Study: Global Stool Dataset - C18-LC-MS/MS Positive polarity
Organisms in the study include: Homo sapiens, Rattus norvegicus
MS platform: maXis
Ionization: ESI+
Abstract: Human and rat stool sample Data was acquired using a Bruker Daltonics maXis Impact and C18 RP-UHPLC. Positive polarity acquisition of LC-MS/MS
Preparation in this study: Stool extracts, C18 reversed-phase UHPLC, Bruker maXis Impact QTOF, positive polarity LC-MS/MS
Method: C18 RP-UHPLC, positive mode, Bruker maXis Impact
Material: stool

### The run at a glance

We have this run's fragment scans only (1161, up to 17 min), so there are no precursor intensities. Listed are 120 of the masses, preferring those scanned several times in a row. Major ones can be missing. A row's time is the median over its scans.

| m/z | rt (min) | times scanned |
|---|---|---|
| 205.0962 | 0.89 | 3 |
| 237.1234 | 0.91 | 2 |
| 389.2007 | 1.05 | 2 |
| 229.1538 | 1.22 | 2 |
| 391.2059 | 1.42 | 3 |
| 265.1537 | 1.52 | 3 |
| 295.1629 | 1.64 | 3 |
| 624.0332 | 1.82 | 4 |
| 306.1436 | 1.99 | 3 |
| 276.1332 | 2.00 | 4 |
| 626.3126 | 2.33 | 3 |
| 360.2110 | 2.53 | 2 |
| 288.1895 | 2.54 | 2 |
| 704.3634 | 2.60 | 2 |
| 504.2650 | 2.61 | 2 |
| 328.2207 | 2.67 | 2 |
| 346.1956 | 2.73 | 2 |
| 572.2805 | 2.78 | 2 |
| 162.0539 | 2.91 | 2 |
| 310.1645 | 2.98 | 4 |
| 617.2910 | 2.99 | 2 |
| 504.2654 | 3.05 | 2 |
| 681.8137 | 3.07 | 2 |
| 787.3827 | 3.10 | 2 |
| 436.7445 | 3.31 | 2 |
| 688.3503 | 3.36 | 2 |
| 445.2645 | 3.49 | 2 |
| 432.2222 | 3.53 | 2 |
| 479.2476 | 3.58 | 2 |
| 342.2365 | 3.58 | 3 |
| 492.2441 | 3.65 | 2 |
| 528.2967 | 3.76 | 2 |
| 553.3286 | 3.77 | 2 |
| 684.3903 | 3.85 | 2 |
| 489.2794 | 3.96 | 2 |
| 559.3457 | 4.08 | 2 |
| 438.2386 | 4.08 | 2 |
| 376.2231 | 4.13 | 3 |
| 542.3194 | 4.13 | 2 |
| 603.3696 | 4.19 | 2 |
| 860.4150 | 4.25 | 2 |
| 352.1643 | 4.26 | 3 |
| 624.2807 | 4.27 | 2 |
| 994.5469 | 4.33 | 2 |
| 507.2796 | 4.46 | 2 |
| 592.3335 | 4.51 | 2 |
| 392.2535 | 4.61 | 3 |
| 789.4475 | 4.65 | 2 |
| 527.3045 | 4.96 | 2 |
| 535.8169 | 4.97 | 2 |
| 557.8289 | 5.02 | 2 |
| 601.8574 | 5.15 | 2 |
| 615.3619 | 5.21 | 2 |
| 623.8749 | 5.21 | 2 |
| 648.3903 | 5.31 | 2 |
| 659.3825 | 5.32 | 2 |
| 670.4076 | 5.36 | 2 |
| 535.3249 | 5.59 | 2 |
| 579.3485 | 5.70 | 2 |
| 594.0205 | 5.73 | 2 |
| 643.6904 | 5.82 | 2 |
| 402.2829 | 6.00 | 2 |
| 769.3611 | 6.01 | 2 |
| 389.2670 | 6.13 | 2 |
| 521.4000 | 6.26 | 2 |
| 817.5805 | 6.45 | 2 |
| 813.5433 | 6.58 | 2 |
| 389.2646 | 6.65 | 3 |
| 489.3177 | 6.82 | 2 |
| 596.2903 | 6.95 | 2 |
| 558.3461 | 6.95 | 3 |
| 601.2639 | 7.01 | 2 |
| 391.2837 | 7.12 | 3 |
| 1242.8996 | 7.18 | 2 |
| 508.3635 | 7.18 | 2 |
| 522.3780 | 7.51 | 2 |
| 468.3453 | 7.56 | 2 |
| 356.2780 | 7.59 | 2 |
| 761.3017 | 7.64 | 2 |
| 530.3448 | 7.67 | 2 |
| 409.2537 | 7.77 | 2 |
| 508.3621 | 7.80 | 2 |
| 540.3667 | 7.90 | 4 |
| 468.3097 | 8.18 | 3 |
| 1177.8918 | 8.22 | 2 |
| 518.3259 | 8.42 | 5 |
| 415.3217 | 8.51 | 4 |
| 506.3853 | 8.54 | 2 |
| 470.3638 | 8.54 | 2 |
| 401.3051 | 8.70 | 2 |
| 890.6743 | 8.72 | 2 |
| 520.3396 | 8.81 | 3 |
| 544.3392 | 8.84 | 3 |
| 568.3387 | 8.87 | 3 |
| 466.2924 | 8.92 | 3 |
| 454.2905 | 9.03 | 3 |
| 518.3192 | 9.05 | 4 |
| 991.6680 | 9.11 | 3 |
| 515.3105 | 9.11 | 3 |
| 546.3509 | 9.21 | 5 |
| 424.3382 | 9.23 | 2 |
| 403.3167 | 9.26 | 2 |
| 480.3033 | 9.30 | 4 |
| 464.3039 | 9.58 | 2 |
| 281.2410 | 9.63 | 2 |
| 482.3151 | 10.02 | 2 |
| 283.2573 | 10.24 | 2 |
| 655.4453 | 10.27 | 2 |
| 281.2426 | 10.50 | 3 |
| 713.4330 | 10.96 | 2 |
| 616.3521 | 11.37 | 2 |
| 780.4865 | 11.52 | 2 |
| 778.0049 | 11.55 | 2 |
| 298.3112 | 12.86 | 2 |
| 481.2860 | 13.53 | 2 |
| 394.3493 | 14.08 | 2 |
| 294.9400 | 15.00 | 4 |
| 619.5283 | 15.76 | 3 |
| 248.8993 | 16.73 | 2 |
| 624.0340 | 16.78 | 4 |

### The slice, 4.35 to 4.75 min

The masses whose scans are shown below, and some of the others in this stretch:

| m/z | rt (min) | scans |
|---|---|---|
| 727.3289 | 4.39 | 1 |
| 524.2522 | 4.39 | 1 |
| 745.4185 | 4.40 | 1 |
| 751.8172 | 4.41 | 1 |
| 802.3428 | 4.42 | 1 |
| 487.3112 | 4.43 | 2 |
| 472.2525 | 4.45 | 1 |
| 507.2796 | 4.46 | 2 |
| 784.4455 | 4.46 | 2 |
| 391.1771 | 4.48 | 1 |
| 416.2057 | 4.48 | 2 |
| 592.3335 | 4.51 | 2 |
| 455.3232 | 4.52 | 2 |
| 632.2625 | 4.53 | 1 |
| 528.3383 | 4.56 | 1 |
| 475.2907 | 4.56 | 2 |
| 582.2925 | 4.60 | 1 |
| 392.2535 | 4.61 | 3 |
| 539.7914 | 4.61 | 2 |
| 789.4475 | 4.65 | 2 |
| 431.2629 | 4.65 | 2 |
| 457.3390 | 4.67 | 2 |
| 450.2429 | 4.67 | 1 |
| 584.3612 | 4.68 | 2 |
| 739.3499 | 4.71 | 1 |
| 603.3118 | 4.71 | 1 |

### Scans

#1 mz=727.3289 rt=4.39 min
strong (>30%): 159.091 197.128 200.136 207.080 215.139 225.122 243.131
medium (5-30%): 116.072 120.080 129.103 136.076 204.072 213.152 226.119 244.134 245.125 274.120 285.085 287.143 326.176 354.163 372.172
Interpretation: Unknown.

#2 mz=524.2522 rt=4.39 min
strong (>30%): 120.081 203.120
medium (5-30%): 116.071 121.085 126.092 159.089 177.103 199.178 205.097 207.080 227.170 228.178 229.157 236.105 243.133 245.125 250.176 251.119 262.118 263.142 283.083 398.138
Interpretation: Fragments with one fitting formula: 126.092 C7H12NO+, 116.071 C5H10NO2+.

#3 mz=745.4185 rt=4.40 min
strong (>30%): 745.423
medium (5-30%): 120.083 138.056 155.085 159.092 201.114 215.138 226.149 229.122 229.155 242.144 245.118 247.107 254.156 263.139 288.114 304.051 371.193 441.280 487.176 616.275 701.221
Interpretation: Best ion formula, uncertain: C32H66NaO17+. Another ion of the same compound would help confirm this.

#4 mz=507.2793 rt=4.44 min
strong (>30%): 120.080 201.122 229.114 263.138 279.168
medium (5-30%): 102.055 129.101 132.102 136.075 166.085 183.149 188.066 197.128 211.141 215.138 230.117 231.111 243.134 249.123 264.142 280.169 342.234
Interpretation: Best ion formula, uncertain: C25H39N4O7+. (p = 0.80).
Peak assignments: 102.055 = C4H8NO2+; 120.080 = C8H10N+; 129.101 = C6H13N2O+; 132.102 = C6H14NO2+; 136.075 = C8H10NO+; 166.085 = C9H12NO2+; 183.149 = C10H19N2O+; 188.066 = C6H10N3O4+; 197.128 = C10H17N2O2+; 201.122 = C9H17N2O3+; 215.138 = C10H19N2O3+; 229.114 = C5H17N4O6+; 231.111 = C13H15N2O2+; 243.134 = C11H19N2O4+; 249.123 = C13H17N2O3+; 263.138 = C14H19N2O3+; 342.234 = C17H32N3O4+ (loss of C8H7NO3)
Candidates for C25H38N4O7 [M+H]+, with the chance of each: 0.40 CC(C)CC(NC(=O)C(NC(=O)C(N)CCC(=O)O)C(C)C)C(=O)NC(Cc1ccccc1)C(=O)O; 0.60 none of these

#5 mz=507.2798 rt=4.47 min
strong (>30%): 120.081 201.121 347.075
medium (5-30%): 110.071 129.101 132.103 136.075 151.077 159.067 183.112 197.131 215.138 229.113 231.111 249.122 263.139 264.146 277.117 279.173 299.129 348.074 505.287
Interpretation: Best ion formula, uncertain: C25H39N4O7+. A better scan would help confirm this. (p = 0.78).
Peak assignments: 110.071 = C5H8N3+; 120.081 = C8H10N+; 129.101 = C6H13N2O+; 132.103 = C6H14NO2+; 136.075 = C8H10NO+; 183.112 = C9H15N2O2+; 197.131 = C15H17+; 201.121 = C9H17N2O3+; 215.138 = C10H19N2O3+; 229.113 = C5H17N4O6+; 231.111 = C13H15N2O2+; 249.122 = C13H17N2O3+; 277.117 = C14H17N2O4+; 279.173 = C20H23O+; 299.129 = C18H19O4+
Candidates for C25H38N4O7 [M+H]+, with the chance of each: 0.29 CC(C)CC(NC(=O)C(NC(=O)C(N)CCC(=O)O)C(C)C)C(=O)NC(Cc1ccccc1)C(=O)O; 0.71 none of these

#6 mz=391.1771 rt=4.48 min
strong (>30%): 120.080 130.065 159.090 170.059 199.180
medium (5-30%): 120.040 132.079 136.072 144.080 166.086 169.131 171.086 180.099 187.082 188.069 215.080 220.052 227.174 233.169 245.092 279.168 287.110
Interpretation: Tentatively H-trp-trp-oh, NC(Cc1c[nH]c2ccccc12)C(=O)NC(Cc1c[nH]c2ccccc12)C(=O)O or a related isomer (C22H22N4O3, [M+H]+). (p = 0.53). Likely class: Carboxylic acids and derivatives.
Peak assignments: 120.080 = C8H10N+; 130.065 = C9H8N+; 132.079 = C9H10N+; 136.072 = C3H10N3O3+; 144.080 = C10H10N+; 159.090 = C10H11N2+; 166.086 = C9H12NO2+; 170.059 = C11H8NO+; 171.086 = C6H11N4O2+; 187.082 = C6H11N4O3+; 188.069 = C11H10NO2+; 215.080 = C12H11N2O2+ (loss of C10H12N2O); 287.110 = C14H15N4O3+ (loss of C8H8)

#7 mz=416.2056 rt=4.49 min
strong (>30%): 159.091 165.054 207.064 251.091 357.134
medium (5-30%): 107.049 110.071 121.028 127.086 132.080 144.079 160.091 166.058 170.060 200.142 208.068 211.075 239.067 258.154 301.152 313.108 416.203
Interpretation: Best ion formula, uncertain: C23H30NO6+. (p = 0.68).
Peak assignments: 107.049 = C7H7O+; 121.028 = C7H5O2+; 132.080 = C9H10N+; 144.079 = C10H10N+; 165.054 = C9H9O3+; 170.060 = C11H8NO+; 200.142 = C14H18N+; 207.064 = C11H11O4+; 211.075 = C14H11O2+; 239.067 = C15H11O3+ (loss of C8H19NO3); 251.091 = C13H15O5+ (loss of C10H15NO); 313.108 = C18H17O5+ (loss of C5H13NO); 357.134 = C20H21O6+ (loss of C3H9N); 416.203 = precursor

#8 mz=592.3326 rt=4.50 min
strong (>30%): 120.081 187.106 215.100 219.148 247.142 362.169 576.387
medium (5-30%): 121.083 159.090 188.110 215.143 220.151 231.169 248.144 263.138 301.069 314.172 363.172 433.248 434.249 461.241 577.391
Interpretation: Ion C29H46N5O8+, likely [M+H]+ of C29H45N5O8; structure open. (p = 0.94).
Peak assignments: 120.081 = C8H10N+; 159.090 = C10H11N2+; 187.106 = C8H15N2O3+; 215.100 = C9H15N2O4+; 215.143 = C15H19O+; 219.148 = C13H19N2O+; 231.169 = C11H23N2O3+; 247.142 = C14H19N2O2+; 263.138 = C14H19N2O3+
Candidates for C29H45N5O8 [M+H]+, with the chance of each: 0.05 CCC(C)C(NC(=O)C(NC(=O)C(Cc1ccccc1)NC(=O)C(NC(=O)C(N)CC(=O)O)C(C)C)C(C)C)C(=O)O (in silico); 0.05 CC(C)CC(NC(=O)C(NC(=O)C(Cc1ccccc1)NC(=O)C(NC(=O)C(N)CC(=O)O)C(C)C)C(C)C)C(=O)O (in silico); 0.90 none of these

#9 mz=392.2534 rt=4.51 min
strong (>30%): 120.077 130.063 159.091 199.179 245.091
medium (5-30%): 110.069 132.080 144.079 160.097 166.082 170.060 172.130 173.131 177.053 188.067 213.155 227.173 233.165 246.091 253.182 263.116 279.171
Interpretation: Ion C21H34N3O4+, likely [M+H]+ of C21H33N3O4; structure open. A better scan would help confirm this. (p = 0.71).
Peak assignments: 110.069 = C5H8N3+; 120.077 = C3H10N3O2+; 132.080 = C9H10N+; 144.079 = C10H10N+; 159.091 = C10H11N2+; 160.097 = C7H14NO3+; 166.082 = C4H12N3O4+; 170.060 = C11H8NO+; 173.131 = C13H17+; 177.053 = C10H9O3+; 188.067 = C6H10N3O4+; 199.179 = C11H23N2O+ (loss of C10H11NO3); 227.173 = C12H23N2O2+ (loss of C9H11NO2); 233.165 = C14H21N2O+ (loss of C7H13NO3)

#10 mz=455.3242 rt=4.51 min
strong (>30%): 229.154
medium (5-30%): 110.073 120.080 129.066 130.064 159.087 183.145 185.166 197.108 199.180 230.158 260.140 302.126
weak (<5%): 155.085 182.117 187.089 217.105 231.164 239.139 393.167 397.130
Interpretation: Ion C23H43N4O5+, likely [M+H]+ of C23H42N4O5; structure open. (p = 0.76).
Peak assignments: 120.080 = C8H10N+; 129.066 = C5H9N2O2+; 130.064 = C9H8N+; 155.085 = C12H11+; 159.087 = C5H11N4O2+; 182.117 = C10H16NO2+; 185.166 = C10H21N2O+; 197.108 = C13H13N2+; 199.180 = C11H23N2O+; 229.154 = C11H21N2O3+; 239.139 = C12H19N2O3+
Candidates for C23H42N4O5 [M+H]+, with the chance of each: 0.06 CC(C)CC(N)C(=O)NC(CC(C)C)C(=O)N1CCCC1C(=O)NC(CC(C)C)C(=O)O; 0.06 Ile-Ile-Ile-Pro, CCC(C)C(N)C(=O)NC(C(=O)NC(C(=O)N1CCCC1C(=O)O)C(C)CC)C(C)CC; 0.04 CCC(C)C(N)C(=O)NC(C(=O)N1CCCC1C(=O)NC(C(=O)O)C(C)CC)C(C)CC (in silico); 0.04 CCC(C)C(NC(=O)C1CCCN1C(=O)C(NC(=O)C(N)CC(C)C)C(C)CC)C(=O)O (in silico); 0.80 none of these

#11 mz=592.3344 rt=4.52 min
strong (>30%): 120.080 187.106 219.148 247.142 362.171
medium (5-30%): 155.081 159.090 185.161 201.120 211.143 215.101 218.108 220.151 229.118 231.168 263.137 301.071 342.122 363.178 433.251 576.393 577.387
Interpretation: Ion C29H46N5O8+, likely [M+H]+ of C29H45N5O8; structure open. (p = 0.91).
Peak assignments: 120.080 = C8H10N+; 155.081 = C7H11N2O2+; 159.090 = C10H11N2+; 187.106 = C8H15N2O3+; 211.143 = C11H19N2O2+; 215.101 = C9H15N2O4+; 219.148 = C13H19N2O+; 229.118 = C10H17N2O4+; 362.171 = C18H24N3O5+
Candidates for C29H45N5O8 [M+H]+, with the chance of each: 0.05 CCC(C)C(NC(=O)C(NC(=O)C(Cc1ccccc1)NC(=O)C(NC(=O)C(N)CC(=O)O)C(C)C)C(C)C)C(=O)O (in silico); 0.05 CC(C)CC(NC(=O)C(NC(=O)C(Cc1ccccc1)NC(=O)C(NC(=O)C(N)CC(=O)O)C(C)C)C(C)C)C(=O)O (in silico); 0.90 none of these

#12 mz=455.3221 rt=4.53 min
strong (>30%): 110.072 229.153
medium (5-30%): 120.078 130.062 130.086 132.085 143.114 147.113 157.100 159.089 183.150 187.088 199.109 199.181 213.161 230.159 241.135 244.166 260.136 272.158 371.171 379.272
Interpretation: Ion C23H43N4O5+, likely [M+H]+ of C23H42N4O5; structure open. A better scan would help confirm this. (p = 0.92).
Peak assignments: 110.072 = C5H8N3+; 130.086 = C6H12NO2+; 147.113 = C6H15N2O2+; 157.100 = C12H13+; 159.089 = C10H11N2+; 183.150 = C10H19N2O+; 199.181 = C11H23N2O+; 213.161 = C16H21+; 229.153 = C11H21N2O3+; 241.135 = C15H17N2O+; 272.158 = C12H22N3O4+ (loss of C11H21NO); 379.272 = C20H35N4O3+ (loss of C3H8O2)

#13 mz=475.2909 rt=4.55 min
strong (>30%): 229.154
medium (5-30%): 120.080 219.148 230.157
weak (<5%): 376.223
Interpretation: Ion C25H39N4O5+, likely [M+H]+ of C25H38N4O5; structure open. (p = 0.99).
Peak assignments: 120.080 = C8H10N+; 219.148 = C13H19N2O+; 229.154 = C11H21N2O3+; 376.223 = C20H30N3O4+ (loss of C5H9NO)
Candidates for C25H38N4O5 [M+H]+, with the chance of each: 0.12 CCC(C)C(NC(=O)C1CCCN1C(=O)C(Cc1ccccc1)NC(=O)C(N)C(C)C)C(=O)O (in silico); 0.05 CC(C)CC(NC(=O)C1CCCN1C(=O)C(Cc1ccccc1)NC(=O)C(N)C(C)C)C(=O)O (in silico); 0.83 none of these

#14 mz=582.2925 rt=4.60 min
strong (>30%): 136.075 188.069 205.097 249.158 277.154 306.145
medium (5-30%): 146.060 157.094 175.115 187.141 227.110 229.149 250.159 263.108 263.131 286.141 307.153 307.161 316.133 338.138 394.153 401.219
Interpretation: Ion C30H40N5O7+, likely [M+H]+ of C30H39N5O7; structure open. (p = 0.91). Likely class: Polypeptides. A better scan would help confirm this.
Peak assignments: 136.075 = C8H10NO+; 146.060 = C9H8NO+; 188.069 = C11H10NO2+; 205.097 = C11H13N2O2+; 249.158 = C14H21N2O2+; 263.108 = C18H15O2+; 263.131 = C16H15N4+; 277.154 = C15H21N2O3+; 316.133 = C21H18NO2+; 338.138 = C20H20NO4+; 394.153 = C20H20N5O4+ (loss of C10H20O3)
Candidates for C30H39N5O7 [M+H]+, with the chance of each: 0.08 CCC(C)C(NC(=O)C(N)Cc1ccc(O)cc1)C(=O)NC(C(=O)NC(Cc1c[nH]c2ccccc12)C(=O)O)C(C)O (in silico); 0.05 CC(C)CC(NC(=O)C(N)Cc1ccc(O)cc1)C(=O)NC(C(=O)NC(Cc1c[nH]c2ccccc12)C(=O)O)C(C)O (in silico); 0.87 none of these

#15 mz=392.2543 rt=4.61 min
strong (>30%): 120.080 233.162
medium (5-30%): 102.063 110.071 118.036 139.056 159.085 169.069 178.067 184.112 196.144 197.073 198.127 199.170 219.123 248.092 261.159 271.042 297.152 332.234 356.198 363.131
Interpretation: Best ion formula, uncertain: C21H34N3O4+. (p = 0.54).
Peak assignments: 110.071 = C5H8N3+; 120.080 = C8H10N+; 184.112 = C13H14N+; 196.144 = C10H18N3O+ (loss of C11H16O3); 198.127 = C14H16N+ (loss of C7H18N2O4); 199.170 = C12H23O2+ (loss of C9H11N3O2); 233.162 = C14H21N2O+ (loss of C7H13NO3); 248.092 = C13H14NO4+ (loss of C8H20N2); 261.159 = C15H21N2O2+ (loss of C6H13NO2); 332.234 = C19H30N3O2+ (loss of C2H4O2)
Candidates for C21H33N3O4 [M+H]+, with the chance of each: 0.12 Phe-Leu-Leu, CC(C)CC(NC(=O)C(CC(C)C)NC(=O)C(N)Cc1ccccc1)C(=O)O; 0.07 Ile-Phe-Leu, CCC(C)C(N)C(=O)NC(Cc1ccccc1)C(=O)NC(CC(C)C)C(=O)O; 0.06 Leu-Phe-Leu, CC(C)CC(N)C(=O)NC(Cc1ccccc1)C(=O)NC(CC(C)C)C(=O)O; 0.06 Phe-Ile-Leu, CCC(C)C(NC(=O)C(N)Cc1ccccc1)C(=O)NC(CC(C)C)C(=O)O; 0.05 Phe-Leu-Ile, CCC(C)C(NC(=O)C(CC(C)C)NC(=O)C(N)Cc1ccccc1)C(=O)O; 0.64 none of these

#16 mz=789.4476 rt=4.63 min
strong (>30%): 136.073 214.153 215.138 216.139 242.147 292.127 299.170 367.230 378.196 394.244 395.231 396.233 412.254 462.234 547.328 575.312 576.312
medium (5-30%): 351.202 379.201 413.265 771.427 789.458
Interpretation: Best ion formula, uncertain: C38H61N8O10+. (p = 0.80).
Peak assignments: 214.153 = C10H20N3O2+; 215.138 = C10H19N2O3+

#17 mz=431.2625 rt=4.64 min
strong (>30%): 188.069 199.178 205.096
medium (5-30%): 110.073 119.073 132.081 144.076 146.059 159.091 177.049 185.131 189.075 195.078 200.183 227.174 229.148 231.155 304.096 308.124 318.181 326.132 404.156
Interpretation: Best ion formula, uncertain: C23H35N4O4+. A better scan would help confirm this. (p = 0.74).
Peak assignments: 132.081 = C9H10N+; 144.076 = C5H10N3O2+; 146.059 = C9H8NO+; 159.091 = C10H11N2+; 185.131 = C14H17+; 188.069 = C11H10NO2+; 199.178 = C11H23N2O+; 205.096 = C11H13N2O2+; 227.174 = C12H23N2O2+

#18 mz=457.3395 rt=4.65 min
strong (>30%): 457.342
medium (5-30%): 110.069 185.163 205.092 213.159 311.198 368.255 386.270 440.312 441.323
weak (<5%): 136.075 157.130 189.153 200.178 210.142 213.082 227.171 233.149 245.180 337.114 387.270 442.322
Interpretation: Best ion formula, uncertain: C28H45N2O3+. A better scan would help confirm this. (p = 0.78).
Peak assignments: 136.075 = C8H10NO+; 185.163 = C10H21N2O+; 213.159 = C11H21N2O2+; 311.198 = C21H27O2+ (loss of C7H18N2O); 368.255 = C24H34NO2+ (loss of C4H11NO); 386.270 = C24H36NO3+ (loss of C4H9N); 440.312 = C28H42NO3+ (loss of NH3); 457.342 = precursor

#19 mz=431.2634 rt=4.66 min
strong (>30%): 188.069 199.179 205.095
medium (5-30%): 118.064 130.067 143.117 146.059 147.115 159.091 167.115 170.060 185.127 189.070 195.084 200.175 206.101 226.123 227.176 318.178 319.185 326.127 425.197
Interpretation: Best ion formula, uncertain: C23H35N4O4+. (p = 0.76).
Peak assignments: 118.064 = C8H8N+; 143.117 = C7H15N2O+; 146.059 = C9H8NO+; 147.115 = C11H15+; 159.091 = C10H11N2+; 167.115 = C9H15N2O+; 170.060 = C11H8NO+; 185.127 = C9H17N2O2+; 188.069 = C11H10NO2+; 199.179 = C11H23N2O+; 200.175 = C10H22N3O+; 205.095 = C11H13N2O2+; 226.123 = C15H16NO+; 318.178 = C17H24N3O3+ (loss of C6H11NO)

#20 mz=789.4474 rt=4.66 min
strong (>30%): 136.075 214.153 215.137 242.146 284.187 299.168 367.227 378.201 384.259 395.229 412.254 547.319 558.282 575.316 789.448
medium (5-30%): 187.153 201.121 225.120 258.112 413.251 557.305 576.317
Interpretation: Best ion formula, uncertain: C38H61N8O10+. (p = 0.80).
Peak assignments: 136.075 = C8H10NO+; 214.153 = C10H20N3O2+; 242.146 = C6H20N5O5+; 789.448 = precursor

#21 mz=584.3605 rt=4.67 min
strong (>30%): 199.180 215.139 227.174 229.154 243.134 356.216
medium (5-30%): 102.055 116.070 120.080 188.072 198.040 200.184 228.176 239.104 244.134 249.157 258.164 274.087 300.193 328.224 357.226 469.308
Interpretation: Fragments with one fitting formula: 116.070 C5H10NO2+, 102.055 C4H8NO2+.

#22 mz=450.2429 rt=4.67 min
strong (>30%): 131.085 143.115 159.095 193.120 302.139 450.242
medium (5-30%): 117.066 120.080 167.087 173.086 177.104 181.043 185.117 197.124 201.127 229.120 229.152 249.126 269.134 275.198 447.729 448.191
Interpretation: Best ion formula, uncertain: C20H32N7O5+. The call may need more than this one scan. (p = 0.57).
Peak assignments: 117.066 = C4H9N2O2+; 120.080 = C8H10N+; 131.085 = C10H11+; 185.117 = C10H17O3+; 197.124 = C5H17N4O4+; 201.127 = C14H17O+; 269.134 = C10H17N6O3+ (loss of C10H15NO2); 450.242 = precursor
Candidates for C20H31N7O5 [M+H]+, with the chance of each: 0.39 Arg-Gln-Phe, NC(=O)CCC(NC(=O)C(N)CCCN=C(N)N)C(=O)NC(Cc1ccccc1)C(=O)O; 0.61 none of these

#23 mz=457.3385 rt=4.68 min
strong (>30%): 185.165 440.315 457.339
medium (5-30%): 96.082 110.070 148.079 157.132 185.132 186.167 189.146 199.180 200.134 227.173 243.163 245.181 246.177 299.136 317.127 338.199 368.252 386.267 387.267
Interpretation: Best ion formula, uncertain: C28H45N2O3+. A better scan would help confirm this.

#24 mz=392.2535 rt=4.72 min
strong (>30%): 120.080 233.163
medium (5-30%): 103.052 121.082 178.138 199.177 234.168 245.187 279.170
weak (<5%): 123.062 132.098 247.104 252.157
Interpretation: Tentatively Phe-Ile-Ile, CCC(C)C(NC(=O)C(NC(=O)C(N)Cc1ccccc1)C(C)CC)C(=O)O or a related isomer (C21H33N3O4, [M+H]+). (p = 0.50).
Peak assignments: 103.052 = C8H7+; 120.080 = C8H10N+; 233.163 = C14H21N2O+ (loss of C7H13NO3); 252.157 = C14H22NO3+ (loss of C7H12N2O); 279.170 = C15H23N2O3+ (loss of C6H11NO)
Candidates for C21H33N3O4 [M+H]+, with the chance of each: 0.23 Phe-Ile-Ile, CCC(C)C(NC(=O)C(NC(=O)C(N)Cc1ccccc1)C(C)CC)C(=O)O; 0.18 Phe-Leu-Ile, CCC(C)C(NC(=O)C(CC(C)C)NC(=O)C(N)Cc1ccccc1)C(=O)O; 0.11 Phe-Leu-Leu, CC(C)CC(NC(=O)C(CC(C)C)NC(=O)C(N)Cc1ccccc1)C(=O)O; 0.04 Phe-Ile-Leu, CCC(C)C(NC(=O)C(N)Cc1ccccc1)C(=O)NC(CC(C)C)C(=O)O; 0.44 none of these

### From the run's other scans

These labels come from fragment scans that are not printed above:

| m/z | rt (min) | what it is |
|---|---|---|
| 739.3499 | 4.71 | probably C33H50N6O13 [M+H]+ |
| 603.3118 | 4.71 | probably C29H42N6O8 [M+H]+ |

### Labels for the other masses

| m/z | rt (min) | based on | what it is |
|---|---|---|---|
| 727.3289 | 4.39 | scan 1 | unlabelled |
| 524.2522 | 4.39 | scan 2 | unlabelled |
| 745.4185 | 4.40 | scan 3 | tentatively C32H66NaO17+ |
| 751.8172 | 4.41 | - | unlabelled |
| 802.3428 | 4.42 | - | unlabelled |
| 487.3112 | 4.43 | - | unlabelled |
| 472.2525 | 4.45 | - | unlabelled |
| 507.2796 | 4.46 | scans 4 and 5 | tentatively C25H39N4O7+ |
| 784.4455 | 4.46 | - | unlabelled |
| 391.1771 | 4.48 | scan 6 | tentatively H-trp-trp-oh or an isomer, C22H22N4O3 [M+H]+ |
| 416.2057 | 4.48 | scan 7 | tentatively C23H30NO6+ |
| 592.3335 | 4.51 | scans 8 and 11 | probably C29H45N5O8 [M+H]+ |
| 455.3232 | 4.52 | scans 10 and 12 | probably C23H42N4O5 [M+H]+ |
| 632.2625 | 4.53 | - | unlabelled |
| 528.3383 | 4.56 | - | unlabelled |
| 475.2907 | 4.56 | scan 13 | probably C25H38N4O5 [M+H]+ |
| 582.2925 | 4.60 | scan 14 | probably C30H39N5O7 [M+H]+ |
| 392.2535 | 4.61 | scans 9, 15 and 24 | tentatively Phe-Ile-Ile or an isomer, C21H33N3O4 [M+H]+ |
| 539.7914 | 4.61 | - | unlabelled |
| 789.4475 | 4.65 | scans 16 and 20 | tentatively C38H61N8O10+ |
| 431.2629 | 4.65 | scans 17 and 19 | tentatively C23H35N4O4+ |
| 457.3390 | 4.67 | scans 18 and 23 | tentatively C28H45N2O3+ |
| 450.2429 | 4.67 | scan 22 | tentatively C20H32N7O5+ |
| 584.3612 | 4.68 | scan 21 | unlabelled |